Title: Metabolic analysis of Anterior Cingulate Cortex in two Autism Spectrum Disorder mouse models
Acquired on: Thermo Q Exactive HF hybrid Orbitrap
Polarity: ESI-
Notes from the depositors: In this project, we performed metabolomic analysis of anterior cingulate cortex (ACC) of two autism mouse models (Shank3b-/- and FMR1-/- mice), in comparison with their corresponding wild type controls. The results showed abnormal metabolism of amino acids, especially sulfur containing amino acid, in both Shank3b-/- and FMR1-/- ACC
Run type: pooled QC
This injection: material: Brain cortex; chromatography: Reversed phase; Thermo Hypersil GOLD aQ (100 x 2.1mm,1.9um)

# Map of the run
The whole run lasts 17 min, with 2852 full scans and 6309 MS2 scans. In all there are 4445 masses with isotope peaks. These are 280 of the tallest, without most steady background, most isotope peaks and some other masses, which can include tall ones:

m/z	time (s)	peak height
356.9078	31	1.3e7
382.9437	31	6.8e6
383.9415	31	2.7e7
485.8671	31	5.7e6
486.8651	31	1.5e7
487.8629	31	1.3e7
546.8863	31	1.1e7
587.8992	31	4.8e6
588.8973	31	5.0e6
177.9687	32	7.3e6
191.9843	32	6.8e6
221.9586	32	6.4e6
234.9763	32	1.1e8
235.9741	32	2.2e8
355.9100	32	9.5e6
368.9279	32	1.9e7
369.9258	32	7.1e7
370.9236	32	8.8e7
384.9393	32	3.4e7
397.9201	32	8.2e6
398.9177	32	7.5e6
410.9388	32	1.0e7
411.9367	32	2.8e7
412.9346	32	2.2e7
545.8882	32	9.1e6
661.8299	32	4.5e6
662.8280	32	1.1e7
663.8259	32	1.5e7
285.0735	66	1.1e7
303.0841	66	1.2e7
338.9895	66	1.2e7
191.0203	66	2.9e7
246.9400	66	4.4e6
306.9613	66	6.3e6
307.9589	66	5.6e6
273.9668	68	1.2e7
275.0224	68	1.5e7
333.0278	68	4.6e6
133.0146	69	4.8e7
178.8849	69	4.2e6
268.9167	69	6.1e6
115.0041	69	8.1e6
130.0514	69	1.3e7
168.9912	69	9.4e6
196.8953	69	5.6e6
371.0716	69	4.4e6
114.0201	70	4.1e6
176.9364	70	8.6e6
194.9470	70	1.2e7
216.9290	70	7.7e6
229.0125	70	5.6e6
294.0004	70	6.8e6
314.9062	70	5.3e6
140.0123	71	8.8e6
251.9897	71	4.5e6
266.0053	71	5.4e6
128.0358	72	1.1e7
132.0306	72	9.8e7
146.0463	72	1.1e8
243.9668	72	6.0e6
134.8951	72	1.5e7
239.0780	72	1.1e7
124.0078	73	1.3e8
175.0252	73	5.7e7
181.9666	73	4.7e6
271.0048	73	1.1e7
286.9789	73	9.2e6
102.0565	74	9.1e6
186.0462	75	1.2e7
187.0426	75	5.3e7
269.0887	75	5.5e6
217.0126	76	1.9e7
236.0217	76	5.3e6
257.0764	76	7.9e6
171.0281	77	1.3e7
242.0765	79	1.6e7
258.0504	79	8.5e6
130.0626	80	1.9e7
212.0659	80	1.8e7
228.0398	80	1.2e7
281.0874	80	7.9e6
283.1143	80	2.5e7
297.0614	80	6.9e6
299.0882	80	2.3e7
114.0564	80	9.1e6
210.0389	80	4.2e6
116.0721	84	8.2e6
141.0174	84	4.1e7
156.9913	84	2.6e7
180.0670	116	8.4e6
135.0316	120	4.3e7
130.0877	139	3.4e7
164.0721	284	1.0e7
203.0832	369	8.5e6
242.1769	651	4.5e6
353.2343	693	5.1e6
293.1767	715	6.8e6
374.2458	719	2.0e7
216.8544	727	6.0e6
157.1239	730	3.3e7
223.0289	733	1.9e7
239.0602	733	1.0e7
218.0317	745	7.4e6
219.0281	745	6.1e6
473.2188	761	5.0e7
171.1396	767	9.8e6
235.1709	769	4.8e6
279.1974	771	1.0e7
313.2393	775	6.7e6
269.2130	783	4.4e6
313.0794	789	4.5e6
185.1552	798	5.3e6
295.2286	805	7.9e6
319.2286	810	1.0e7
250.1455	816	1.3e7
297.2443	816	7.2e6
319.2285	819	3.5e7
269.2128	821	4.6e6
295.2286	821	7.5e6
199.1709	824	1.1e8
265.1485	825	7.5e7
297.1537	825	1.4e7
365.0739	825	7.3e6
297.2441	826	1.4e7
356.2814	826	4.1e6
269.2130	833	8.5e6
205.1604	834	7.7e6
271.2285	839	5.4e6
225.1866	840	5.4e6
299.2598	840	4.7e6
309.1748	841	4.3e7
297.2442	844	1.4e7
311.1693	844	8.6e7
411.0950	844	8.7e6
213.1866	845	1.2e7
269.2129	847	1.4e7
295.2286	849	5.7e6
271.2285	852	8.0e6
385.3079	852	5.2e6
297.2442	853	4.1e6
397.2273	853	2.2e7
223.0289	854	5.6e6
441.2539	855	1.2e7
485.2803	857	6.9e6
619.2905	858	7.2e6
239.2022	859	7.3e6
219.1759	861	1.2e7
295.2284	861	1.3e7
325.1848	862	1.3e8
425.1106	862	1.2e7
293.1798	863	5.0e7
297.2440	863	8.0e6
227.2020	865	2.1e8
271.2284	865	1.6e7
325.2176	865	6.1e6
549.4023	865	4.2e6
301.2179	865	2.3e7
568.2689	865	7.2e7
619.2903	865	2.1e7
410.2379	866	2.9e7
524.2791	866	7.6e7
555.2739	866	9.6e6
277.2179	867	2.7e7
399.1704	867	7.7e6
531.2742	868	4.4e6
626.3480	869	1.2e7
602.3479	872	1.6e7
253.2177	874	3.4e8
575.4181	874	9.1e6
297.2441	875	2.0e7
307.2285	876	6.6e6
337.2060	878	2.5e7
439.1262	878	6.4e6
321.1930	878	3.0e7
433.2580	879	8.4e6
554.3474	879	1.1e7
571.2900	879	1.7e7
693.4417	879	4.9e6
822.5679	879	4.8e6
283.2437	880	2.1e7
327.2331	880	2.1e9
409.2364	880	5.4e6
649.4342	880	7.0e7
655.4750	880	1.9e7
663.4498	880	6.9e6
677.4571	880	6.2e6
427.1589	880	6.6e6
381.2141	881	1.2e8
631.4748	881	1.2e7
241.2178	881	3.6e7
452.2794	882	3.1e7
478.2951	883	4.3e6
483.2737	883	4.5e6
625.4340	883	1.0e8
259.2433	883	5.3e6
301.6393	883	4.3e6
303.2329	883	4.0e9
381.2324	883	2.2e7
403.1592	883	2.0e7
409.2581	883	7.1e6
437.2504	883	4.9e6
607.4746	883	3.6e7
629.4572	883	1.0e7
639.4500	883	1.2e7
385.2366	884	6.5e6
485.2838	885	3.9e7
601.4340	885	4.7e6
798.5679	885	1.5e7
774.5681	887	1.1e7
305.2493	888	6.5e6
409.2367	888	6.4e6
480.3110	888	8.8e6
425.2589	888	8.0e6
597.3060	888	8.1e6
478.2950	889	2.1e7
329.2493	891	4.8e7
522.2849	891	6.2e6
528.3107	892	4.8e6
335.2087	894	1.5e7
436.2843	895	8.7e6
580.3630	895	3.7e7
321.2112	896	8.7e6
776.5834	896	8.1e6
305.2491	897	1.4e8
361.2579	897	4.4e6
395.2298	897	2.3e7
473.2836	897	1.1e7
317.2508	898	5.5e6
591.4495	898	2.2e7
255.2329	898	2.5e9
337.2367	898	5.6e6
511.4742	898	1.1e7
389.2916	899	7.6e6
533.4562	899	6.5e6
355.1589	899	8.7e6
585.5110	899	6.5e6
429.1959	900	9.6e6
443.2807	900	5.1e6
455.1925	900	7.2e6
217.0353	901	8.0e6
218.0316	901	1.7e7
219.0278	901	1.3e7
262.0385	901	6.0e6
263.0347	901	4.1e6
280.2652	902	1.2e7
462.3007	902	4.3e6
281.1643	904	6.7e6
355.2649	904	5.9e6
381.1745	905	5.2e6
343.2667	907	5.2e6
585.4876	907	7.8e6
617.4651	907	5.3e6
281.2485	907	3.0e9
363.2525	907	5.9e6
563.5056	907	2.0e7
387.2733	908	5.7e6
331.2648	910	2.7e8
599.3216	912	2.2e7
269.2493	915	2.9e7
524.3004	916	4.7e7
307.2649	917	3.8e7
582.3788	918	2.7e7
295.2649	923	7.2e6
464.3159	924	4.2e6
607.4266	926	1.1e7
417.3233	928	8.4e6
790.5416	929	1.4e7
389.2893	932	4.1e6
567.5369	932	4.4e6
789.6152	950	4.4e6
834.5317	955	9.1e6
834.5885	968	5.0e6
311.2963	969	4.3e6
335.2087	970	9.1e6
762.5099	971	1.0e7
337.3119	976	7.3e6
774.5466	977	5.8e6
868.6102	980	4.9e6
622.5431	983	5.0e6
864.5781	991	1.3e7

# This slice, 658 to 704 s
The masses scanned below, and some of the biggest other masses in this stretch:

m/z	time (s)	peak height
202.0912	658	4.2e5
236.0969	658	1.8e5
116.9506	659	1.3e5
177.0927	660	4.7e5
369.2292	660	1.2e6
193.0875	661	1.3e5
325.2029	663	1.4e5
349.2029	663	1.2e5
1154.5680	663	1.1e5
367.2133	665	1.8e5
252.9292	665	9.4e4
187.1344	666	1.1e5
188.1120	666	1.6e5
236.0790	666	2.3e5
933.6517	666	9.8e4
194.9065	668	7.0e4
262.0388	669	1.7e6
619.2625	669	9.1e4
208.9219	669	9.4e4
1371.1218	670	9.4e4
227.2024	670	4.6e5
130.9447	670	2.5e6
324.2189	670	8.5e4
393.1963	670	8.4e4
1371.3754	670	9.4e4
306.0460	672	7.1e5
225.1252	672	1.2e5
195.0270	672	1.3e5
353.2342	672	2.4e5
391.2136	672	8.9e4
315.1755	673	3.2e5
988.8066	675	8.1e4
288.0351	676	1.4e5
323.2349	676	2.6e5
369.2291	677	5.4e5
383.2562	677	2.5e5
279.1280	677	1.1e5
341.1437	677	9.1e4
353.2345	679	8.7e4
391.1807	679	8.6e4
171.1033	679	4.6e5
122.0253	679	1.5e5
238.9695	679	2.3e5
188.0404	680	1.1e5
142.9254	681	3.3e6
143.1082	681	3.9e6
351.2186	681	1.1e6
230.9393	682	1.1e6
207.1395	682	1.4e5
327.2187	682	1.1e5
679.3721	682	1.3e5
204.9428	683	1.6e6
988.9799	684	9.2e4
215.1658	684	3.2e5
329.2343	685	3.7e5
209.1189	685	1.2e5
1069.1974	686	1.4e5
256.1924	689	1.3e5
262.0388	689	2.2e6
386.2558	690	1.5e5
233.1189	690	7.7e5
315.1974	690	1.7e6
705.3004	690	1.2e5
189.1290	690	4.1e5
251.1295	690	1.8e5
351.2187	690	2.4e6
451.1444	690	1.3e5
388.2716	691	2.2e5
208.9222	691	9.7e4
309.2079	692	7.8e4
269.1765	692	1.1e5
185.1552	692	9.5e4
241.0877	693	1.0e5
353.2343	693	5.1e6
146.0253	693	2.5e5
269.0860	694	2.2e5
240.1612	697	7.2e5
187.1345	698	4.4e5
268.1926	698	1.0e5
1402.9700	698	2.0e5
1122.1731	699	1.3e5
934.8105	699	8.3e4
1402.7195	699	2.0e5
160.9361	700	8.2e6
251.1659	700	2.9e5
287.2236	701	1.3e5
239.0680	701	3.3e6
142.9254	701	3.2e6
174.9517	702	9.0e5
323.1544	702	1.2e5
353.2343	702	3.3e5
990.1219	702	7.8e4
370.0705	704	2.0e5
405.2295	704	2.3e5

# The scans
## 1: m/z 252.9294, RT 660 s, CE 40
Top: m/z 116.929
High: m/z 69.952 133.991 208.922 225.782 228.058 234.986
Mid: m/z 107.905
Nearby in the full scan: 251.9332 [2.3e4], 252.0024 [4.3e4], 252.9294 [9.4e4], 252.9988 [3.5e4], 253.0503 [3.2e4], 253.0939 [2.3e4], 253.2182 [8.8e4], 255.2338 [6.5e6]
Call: Likely inorganic or metal-containing ion. This scan alone may not settle the call. The spectrum may be mixed.

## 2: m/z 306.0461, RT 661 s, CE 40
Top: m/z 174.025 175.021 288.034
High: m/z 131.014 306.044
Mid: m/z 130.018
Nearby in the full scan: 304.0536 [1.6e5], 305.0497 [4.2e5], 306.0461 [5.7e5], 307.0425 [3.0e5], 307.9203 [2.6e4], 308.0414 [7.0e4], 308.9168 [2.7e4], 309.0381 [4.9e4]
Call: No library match. Formula: undetermined.

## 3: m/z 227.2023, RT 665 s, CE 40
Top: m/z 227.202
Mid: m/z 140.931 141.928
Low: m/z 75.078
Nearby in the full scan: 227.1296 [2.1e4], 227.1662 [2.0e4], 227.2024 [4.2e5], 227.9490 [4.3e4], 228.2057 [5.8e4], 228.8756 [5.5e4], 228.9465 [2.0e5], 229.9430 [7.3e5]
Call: Ion formula C14H27O2-; adduct and structure open.

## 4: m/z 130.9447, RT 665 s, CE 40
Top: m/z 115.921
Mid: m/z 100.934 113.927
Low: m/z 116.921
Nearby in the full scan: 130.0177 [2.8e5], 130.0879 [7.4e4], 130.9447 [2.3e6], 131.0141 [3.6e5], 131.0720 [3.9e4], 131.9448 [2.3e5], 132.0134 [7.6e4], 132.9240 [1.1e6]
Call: Likely inorganic or metal-containing ion.

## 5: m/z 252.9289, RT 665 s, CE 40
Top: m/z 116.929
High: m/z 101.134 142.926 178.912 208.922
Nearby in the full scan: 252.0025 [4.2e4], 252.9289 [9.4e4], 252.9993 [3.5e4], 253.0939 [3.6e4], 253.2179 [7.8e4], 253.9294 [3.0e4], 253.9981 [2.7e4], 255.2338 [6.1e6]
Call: Likely inorganic or metal-containing ion. The spectrum may be mixed.

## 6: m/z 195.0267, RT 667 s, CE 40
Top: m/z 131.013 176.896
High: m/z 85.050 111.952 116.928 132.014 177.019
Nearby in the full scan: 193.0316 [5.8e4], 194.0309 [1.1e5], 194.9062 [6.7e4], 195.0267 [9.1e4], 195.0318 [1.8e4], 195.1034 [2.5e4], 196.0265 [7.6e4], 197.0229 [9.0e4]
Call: Likely inorganic or metal-containing ion. This scan alone may not settle the call. The spectrum may be mixed.

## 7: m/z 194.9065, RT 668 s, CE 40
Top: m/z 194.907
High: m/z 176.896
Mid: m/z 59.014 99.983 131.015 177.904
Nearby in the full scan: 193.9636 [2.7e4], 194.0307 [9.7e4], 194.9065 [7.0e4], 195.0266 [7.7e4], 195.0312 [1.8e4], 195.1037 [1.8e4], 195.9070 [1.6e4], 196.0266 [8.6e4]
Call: Likely inorganic or metal-containing ion. The spectrum may be mixed.

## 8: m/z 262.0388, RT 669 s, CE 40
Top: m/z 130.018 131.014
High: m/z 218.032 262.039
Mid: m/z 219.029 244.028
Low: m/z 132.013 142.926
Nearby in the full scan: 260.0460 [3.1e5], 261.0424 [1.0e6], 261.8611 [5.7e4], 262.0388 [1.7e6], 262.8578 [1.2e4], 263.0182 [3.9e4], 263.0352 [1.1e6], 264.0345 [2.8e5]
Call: Likely metal adduct ion.

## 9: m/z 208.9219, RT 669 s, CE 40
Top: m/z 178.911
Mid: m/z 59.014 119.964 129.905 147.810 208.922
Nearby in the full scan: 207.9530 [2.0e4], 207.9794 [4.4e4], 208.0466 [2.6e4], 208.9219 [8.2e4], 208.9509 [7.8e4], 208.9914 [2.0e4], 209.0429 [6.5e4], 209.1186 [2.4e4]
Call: Likely inorganic or metal-containing ion. This scan alone may not settle the call. The spectrum may be mixed.

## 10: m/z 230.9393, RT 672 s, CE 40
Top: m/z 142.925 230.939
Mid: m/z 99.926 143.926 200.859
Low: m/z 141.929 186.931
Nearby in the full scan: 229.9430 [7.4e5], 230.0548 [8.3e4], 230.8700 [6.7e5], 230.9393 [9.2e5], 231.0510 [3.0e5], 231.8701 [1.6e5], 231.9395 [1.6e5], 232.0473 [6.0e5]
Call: Likely inorganic or metal-containing ion. The spectrum may be mixed.

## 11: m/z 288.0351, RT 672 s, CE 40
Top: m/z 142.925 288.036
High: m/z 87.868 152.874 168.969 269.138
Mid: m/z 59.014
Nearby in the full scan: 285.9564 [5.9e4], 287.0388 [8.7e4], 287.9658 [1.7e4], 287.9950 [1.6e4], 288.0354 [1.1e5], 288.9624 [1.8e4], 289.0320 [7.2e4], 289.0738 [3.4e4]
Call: Likely inorganic or metal-containing ion.

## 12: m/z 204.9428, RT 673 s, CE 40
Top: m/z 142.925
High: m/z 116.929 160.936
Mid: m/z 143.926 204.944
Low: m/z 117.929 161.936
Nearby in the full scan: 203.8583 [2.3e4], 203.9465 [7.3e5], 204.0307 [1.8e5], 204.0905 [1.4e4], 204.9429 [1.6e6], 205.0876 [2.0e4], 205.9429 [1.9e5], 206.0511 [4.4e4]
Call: Likely inorganic or metal-containing ion.

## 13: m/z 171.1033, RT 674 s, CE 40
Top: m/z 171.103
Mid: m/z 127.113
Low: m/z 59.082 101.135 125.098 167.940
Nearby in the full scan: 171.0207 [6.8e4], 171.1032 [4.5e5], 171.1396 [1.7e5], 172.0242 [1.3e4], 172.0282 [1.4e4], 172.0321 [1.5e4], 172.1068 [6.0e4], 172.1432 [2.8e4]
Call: Fragment formulas: 127.113 C8H15O-, 125.098 C8H13O-. Ion formula C9H15O3-; adduct and structure open.

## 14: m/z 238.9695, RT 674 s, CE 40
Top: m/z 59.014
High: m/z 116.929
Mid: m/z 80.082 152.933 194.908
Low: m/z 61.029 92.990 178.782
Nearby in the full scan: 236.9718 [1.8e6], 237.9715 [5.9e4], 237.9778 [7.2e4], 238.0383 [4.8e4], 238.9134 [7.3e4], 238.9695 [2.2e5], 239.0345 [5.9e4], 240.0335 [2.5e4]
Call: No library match. Formula candidates: C6H7O6S2-, score 0.54. The first would be C6H8O6S2 as [M-H]-. If C6H7O6S2-: fragments: 152.933 C2HO4S2-, 61.029 C2H5O2-, 59.014 C2H3O2-.

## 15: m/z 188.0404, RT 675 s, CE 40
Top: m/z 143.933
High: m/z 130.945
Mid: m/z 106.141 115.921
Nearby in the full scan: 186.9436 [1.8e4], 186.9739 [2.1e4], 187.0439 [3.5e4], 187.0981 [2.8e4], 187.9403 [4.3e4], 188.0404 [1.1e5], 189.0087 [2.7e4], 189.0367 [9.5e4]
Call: Likely inorganic or metal-containing ion.

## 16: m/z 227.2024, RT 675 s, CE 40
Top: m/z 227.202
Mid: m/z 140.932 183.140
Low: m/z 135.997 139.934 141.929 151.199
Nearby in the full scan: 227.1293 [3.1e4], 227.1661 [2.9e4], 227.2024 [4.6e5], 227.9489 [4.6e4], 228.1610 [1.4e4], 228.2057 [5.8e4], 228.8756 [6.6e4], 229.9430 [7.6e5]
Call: Likely formula C14H28O2 ([M-H]-, ion C14H27O2-).

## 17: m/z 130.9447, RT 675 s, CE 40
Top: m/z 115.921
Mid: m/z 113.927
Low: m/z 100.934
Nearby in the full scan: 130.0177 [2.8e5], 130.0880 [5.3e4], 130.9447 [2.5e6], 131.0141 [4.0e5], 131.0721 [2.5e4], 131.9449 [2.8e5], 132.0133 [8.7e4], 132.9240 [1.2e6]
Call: Likely inorganic or metal-containing ion.

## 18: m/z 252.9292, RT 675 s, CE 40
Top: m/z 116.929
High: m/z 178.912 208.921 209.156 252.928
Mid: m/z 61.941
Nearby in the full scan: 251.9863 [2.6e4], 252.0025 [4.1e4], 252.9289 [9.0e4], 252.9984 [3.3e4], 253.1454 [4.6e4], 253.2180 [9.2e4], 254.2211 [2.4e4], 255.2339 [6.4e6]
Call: Likely inorganic or metal-containing ion. The spectrum may be mixed.

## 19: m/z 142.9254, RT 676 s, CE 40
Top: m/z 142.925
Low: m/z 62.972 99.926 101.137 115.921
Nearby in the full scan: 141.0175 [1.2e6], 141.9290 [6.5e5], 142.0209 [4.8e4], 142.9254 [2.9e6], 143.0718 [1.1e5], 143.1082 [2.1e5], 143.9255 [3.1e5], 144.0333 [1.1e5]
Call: Likely formula C3HBrN2 ([M-H]-, ion C3BrN2-).

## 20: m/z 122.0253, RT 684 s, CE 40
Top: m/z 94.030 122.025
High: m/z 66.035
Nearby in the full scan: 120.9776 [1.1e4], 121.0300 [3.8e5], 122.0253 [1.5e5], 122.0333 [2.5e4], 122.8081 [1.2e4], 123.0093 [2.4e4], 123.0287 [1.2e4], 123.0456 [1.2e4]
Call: Fragment formulas: 94.030 C5H4NO-, 66.035 C4H4N-. Likely formula C6H5NO2 ([M-H]-, ion C6H4NO2-).
Possible structures for C6H5NO2 [M-H]- (probability):
- 1H-pyrrole-2,5-dicarbaldehyde, O=Cc1ccc(C=O)[nH]1, p=8%
- 1H-pyrrole-2,4-dicarbaldehyde, O=Cc1c[nH]c(C=O)c1, p=5%
- something else, p=87%

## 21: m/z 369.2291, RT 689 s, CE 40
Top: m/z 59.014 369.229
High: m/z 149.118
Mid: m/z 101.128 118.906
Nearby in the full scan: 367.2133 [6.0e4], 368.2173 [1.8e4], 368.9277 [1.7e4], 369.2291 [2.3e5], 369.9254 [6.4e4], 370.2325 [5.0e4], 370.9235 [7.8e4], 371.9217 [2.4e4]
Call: Peaks explained: 149.118 C7H17O3-, 59.014 C2H3O2-. Ion formula C20H33O6-; adduct and structure open.

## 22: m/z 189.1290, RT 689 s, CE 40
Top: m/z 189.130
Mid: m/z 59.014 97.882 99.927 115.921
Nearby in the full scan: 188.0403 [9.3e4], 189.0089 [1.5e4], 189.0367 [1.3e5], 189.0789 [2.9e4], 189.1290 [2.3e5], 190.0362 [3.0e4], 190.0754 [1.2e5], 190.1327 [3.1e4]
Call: Tentative composition C13H17O-.

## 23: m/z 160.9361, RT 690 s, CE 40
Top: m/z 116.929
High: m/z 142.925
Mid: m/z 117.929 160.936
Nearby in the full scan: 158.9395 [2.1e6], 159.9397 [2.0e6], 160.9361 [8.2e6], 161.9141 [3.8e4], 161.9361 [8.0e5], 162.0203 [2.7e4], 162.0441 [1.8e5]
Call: Likely inorganic or metal-containing ion.

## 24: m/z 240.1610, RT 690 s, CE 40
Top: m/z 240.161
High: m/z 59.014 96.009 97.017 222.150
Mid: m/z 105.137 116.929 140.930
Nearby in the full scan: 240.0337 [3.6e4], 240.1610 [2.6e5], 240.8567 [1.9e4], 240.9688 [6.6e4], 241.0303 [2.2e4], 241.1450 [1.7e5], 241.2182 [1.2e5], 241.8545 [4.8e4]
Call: Peaks explained: 222.150 C13H20NO2-, 59.014 C2H3O2-. Likely formula C13H23NO3 ([M-H]-, ion C13H22NO3-).

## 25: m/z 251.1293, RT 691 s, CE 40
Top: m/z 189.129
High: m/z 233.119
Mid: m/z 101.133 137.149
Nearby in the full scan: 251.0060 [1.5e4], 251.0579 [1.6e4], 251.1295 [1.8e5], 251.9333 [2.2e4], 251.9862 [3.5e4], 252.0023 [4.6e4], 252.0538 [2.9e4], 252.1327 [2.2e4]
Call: Assigned product ions: 233.119 C14H17O3-, 189.129 C13H17O-. Likely formula C14H20O4 ([M-H]-, ion C14H19O4-).

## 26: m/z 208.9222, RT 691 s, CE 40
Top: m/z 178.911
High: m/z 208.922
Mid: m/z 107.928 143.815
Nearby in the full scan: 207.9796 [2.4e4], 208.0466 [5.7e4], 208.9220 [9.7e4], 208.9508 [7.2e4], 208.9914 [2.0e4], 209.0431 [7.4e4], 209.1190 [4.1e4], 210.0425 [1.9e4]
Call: Likely inorganic or metal-containing ion. This scan alone may not settle the call. The spectrum may be mixed.

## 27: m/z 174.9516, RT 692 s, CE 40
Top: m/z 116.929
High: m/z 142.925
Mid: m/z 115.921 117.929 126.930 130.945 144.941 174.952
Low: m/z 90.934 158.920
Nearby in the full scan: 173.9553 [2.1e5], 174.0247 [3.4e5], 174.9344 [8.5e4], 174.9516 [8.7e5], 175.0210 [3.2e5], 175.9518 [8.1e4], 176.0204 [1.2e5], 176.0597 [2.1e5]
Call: Likely inorganic or metal-containing ion.

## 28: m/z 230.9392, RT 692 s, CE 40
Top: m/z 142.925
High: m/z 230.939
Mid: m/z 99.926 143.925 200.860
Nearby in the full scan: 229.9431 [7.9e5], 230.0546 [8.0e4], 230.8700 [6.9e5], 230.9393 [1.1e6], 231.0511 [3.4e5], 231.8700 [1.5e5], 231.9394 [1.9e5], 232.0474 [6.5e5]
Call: Likely inorganic or metal-containing ion.

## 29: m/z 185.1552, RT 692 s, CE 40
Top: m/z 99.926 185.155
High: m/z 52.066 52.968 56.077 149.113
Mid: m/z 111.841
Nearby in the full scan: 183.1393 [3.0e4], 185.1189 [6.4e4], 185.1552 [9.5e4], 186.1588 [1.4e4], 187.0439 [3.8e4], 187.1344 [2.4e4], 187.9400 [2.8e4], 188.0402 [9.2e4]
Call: Tentative composition C11H21O2-. Some main peaks are unassigned, so the spectrum may be mixed.

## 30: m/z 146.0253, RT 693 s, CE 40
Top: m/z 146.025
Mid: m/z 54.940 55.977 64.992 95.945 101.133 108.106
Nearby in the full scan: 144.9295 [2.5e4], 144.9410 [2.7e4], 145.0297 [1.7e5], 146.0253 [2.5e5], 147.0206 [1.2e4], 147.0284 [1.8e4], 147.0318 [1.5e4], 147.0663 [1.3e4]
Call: Tentative composition C8H4NO2-.

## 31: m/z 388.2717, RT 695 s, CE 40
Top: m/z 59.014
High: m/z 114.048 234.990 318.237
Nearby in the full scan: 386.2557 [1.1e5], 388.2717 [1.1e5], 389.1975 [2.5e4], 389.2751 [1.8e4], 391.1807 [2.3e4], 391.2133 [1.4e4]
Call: Tentative composition C20H38NO6-.

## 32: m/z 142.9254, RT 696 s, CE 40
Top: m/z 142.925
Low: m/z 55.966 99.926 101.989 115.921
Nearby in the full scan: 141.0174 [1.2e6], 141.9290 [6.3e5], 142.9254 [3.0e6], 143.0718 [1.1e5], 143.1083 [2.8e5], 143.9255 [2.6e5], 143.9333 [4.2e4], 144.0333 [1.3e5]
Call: Tentative composition C3BrN2-. This scan alone may not settle the call.

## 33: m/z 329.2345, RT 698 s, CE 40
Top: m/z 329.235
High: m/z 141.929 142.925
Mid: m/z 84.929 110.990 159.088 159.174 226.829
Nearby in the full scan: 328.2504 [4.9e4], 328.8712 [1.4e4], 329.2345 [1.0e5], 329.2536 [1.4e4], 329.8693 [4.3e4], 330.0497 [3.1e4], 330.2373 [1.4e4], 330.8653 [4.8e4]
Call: Tentative composition C18H33O5-. This scan alone may not settle the call. Some main peaks are unassigned, so the spectrum may be mixed.

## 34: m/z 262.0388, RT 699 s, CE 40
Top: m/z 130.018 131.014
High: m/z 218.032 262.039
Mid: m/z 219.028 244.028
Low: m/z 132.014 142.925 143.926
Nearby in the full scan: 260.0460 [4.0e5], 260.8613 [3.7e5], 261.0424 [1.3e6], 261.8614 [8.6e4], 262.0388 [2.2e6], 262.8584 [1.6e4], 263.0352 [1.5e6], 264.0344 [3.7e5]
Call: Likely metal adduct ion.

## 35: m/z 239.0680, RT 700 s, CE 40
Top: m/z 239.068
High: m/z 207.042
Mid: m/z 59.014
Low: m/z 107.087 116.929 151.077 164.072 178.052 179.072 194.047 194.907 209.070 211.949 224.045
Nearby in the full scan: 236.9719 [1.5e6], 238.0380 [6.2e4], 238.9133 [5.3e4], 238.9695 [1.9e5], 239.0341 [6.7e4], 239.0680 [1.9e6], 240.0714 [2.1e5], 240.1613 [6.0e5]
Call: Peaks explained: 207.042 C9H7N2O4-, 194.047 C9H8NO4-, 151.077 C9H11O2-, 59.014 C2H3O2-. Ion formula C10H11N2O5-; adduct and structure open. Class: Phenols.

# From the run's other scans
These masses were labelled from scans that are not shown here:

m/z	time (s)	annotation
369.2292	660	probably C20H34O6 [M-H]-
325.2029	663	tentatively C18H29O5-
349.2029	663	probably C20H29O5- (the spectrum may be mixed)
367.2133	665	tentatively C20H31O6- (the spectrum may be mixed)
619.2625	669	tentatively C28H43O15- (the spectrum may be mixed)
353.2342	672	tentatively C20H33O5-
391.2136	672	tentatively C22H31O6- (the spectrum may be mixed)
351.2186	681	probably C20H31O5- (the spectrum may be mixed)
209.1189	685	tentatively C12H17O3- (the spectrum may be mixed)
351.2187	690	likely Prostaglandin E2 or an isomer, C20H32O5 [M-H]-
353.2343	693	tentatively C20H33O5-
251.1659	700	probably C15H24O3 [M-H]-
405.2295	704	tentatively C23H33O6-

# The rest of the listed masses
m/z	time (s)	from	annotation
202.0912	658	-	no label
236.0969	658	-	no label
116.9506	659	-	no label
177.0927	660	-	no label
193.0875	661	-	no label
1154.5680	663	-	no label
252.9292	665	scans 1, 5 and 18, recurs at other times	probably an inorganic or metal-containing ion (perhaps background, or a peak's tail)
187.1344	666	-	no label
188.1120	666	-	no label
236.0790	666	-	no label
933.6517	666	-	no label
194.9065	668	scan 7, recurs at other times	probably an inorganic or metal-containing ion (perhaps background, or a peak's tail)
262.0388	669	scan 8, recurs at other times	probably a metal adduct ion (perhaps background, or a peak's tail)
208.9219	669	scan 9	probably an inorganic or metal-containing ion
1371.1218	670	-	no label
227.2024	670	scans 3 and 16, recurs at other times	probably C14H28O2 [M-H]- (perhaps background, or a peak's tail)
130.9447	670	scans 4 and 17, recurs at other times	probably an inorganic or metal-containing ion (perhaps background, or a peak's tail)
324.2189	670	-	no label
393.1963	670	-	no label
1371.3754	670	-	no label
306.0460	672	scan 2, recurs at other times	no label (perhaps background, or a peak's tail)
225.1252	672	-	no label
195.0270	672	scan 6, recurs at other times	probably an inorganic or metal-containing ion (perhaps background, or a peak's tail)
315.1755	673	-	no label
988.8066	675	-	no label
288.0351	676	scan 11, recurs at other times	probably an inorganic or metal-containing ion (perhaps background, or a peak's tail)
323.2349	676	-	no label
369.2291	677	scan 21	C20H33O6-
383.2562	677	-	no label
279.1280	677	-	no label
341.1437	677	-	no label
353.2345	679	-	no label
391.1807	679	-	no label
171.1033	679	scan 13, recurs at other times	probably C9H15O3- (perhaps background, or a peak's tail)
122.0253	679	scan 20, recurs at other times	probably C6H5NO2 [M-H]- (perhaps background, or a peak's tail)
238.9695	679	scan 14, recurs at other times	no label (perhaps background, or a peak's tail)
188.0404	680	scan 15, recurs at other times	probably an inorganic or metal-containing ion (perhaps background, or a peak's tail)
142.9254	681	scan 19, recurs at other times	probably C3HBrN2 [M-H]- (perhaps background, or a peak's tail)
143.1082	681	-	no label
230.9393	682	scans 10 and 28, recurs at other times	probably an inorganic or metal-containing ion (perhaps background, or a peak's tail)
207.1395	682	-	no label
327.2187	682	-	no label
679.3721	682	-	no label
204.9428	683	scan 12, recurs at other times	probably an inorganic or metal-containing ion (perhaps background, or a peak's tail)
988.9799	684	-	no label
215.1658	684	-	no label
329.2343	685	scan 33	tentatively C18H33O5- (the spectrum may be mixed)
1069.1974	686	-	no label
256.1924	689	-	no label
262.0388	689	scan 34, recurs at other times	probably a metal adduct ion (perhaps background, or a peak's tail)
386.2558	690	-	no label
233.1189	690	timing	probably [M-H-H2O]- of the molecule that gives 251.1295 (C14H20O4)
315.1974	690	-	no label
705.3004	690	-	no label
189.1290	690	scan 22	tentatively C13H17O-
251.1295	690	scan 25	probably C14H20O4 [M-H]-
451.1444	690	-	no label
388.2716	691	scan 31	tentatively C20H38NO6-
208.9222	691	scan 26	probably an inorganic or metal-containing ion
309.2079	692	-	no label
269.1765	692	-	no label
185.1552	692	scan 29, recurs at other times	tentatively C11H21O2- (the spectrum may be mixed) (perhaps background, or a peak's tail)
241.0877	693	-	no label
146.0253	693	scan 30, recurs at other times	tentatively C8H4NO2- (perhaps background, or a peak's tail)
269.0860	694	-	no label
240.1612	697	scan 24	probably C13H23NO3 [M-H]-
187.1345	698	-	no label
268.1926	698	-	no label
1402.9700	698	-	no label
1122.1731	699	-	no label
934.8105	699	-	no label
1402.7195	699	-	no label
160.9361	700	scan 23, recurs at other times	probably an inorganic or metal-containing ion (perhaps background, or a peak's tail)
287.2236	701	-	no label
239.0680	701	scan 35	C10H11N2O5-
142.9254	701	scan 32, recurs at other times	tentatively C3BrN2- (perhaps background, or a peak's tail)
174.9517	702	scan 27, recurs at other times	probably an inorganic or metal-containing ion (perhaps background, or a peak's tail)
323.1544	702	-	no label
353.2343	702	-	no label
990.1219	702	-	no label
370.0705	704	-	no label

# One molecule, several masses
- At 690 s, 2 masses probably come from one molecule, C14H20O4: 251.1295 [M-H]- and 233.1189 [M-H-H2O]-.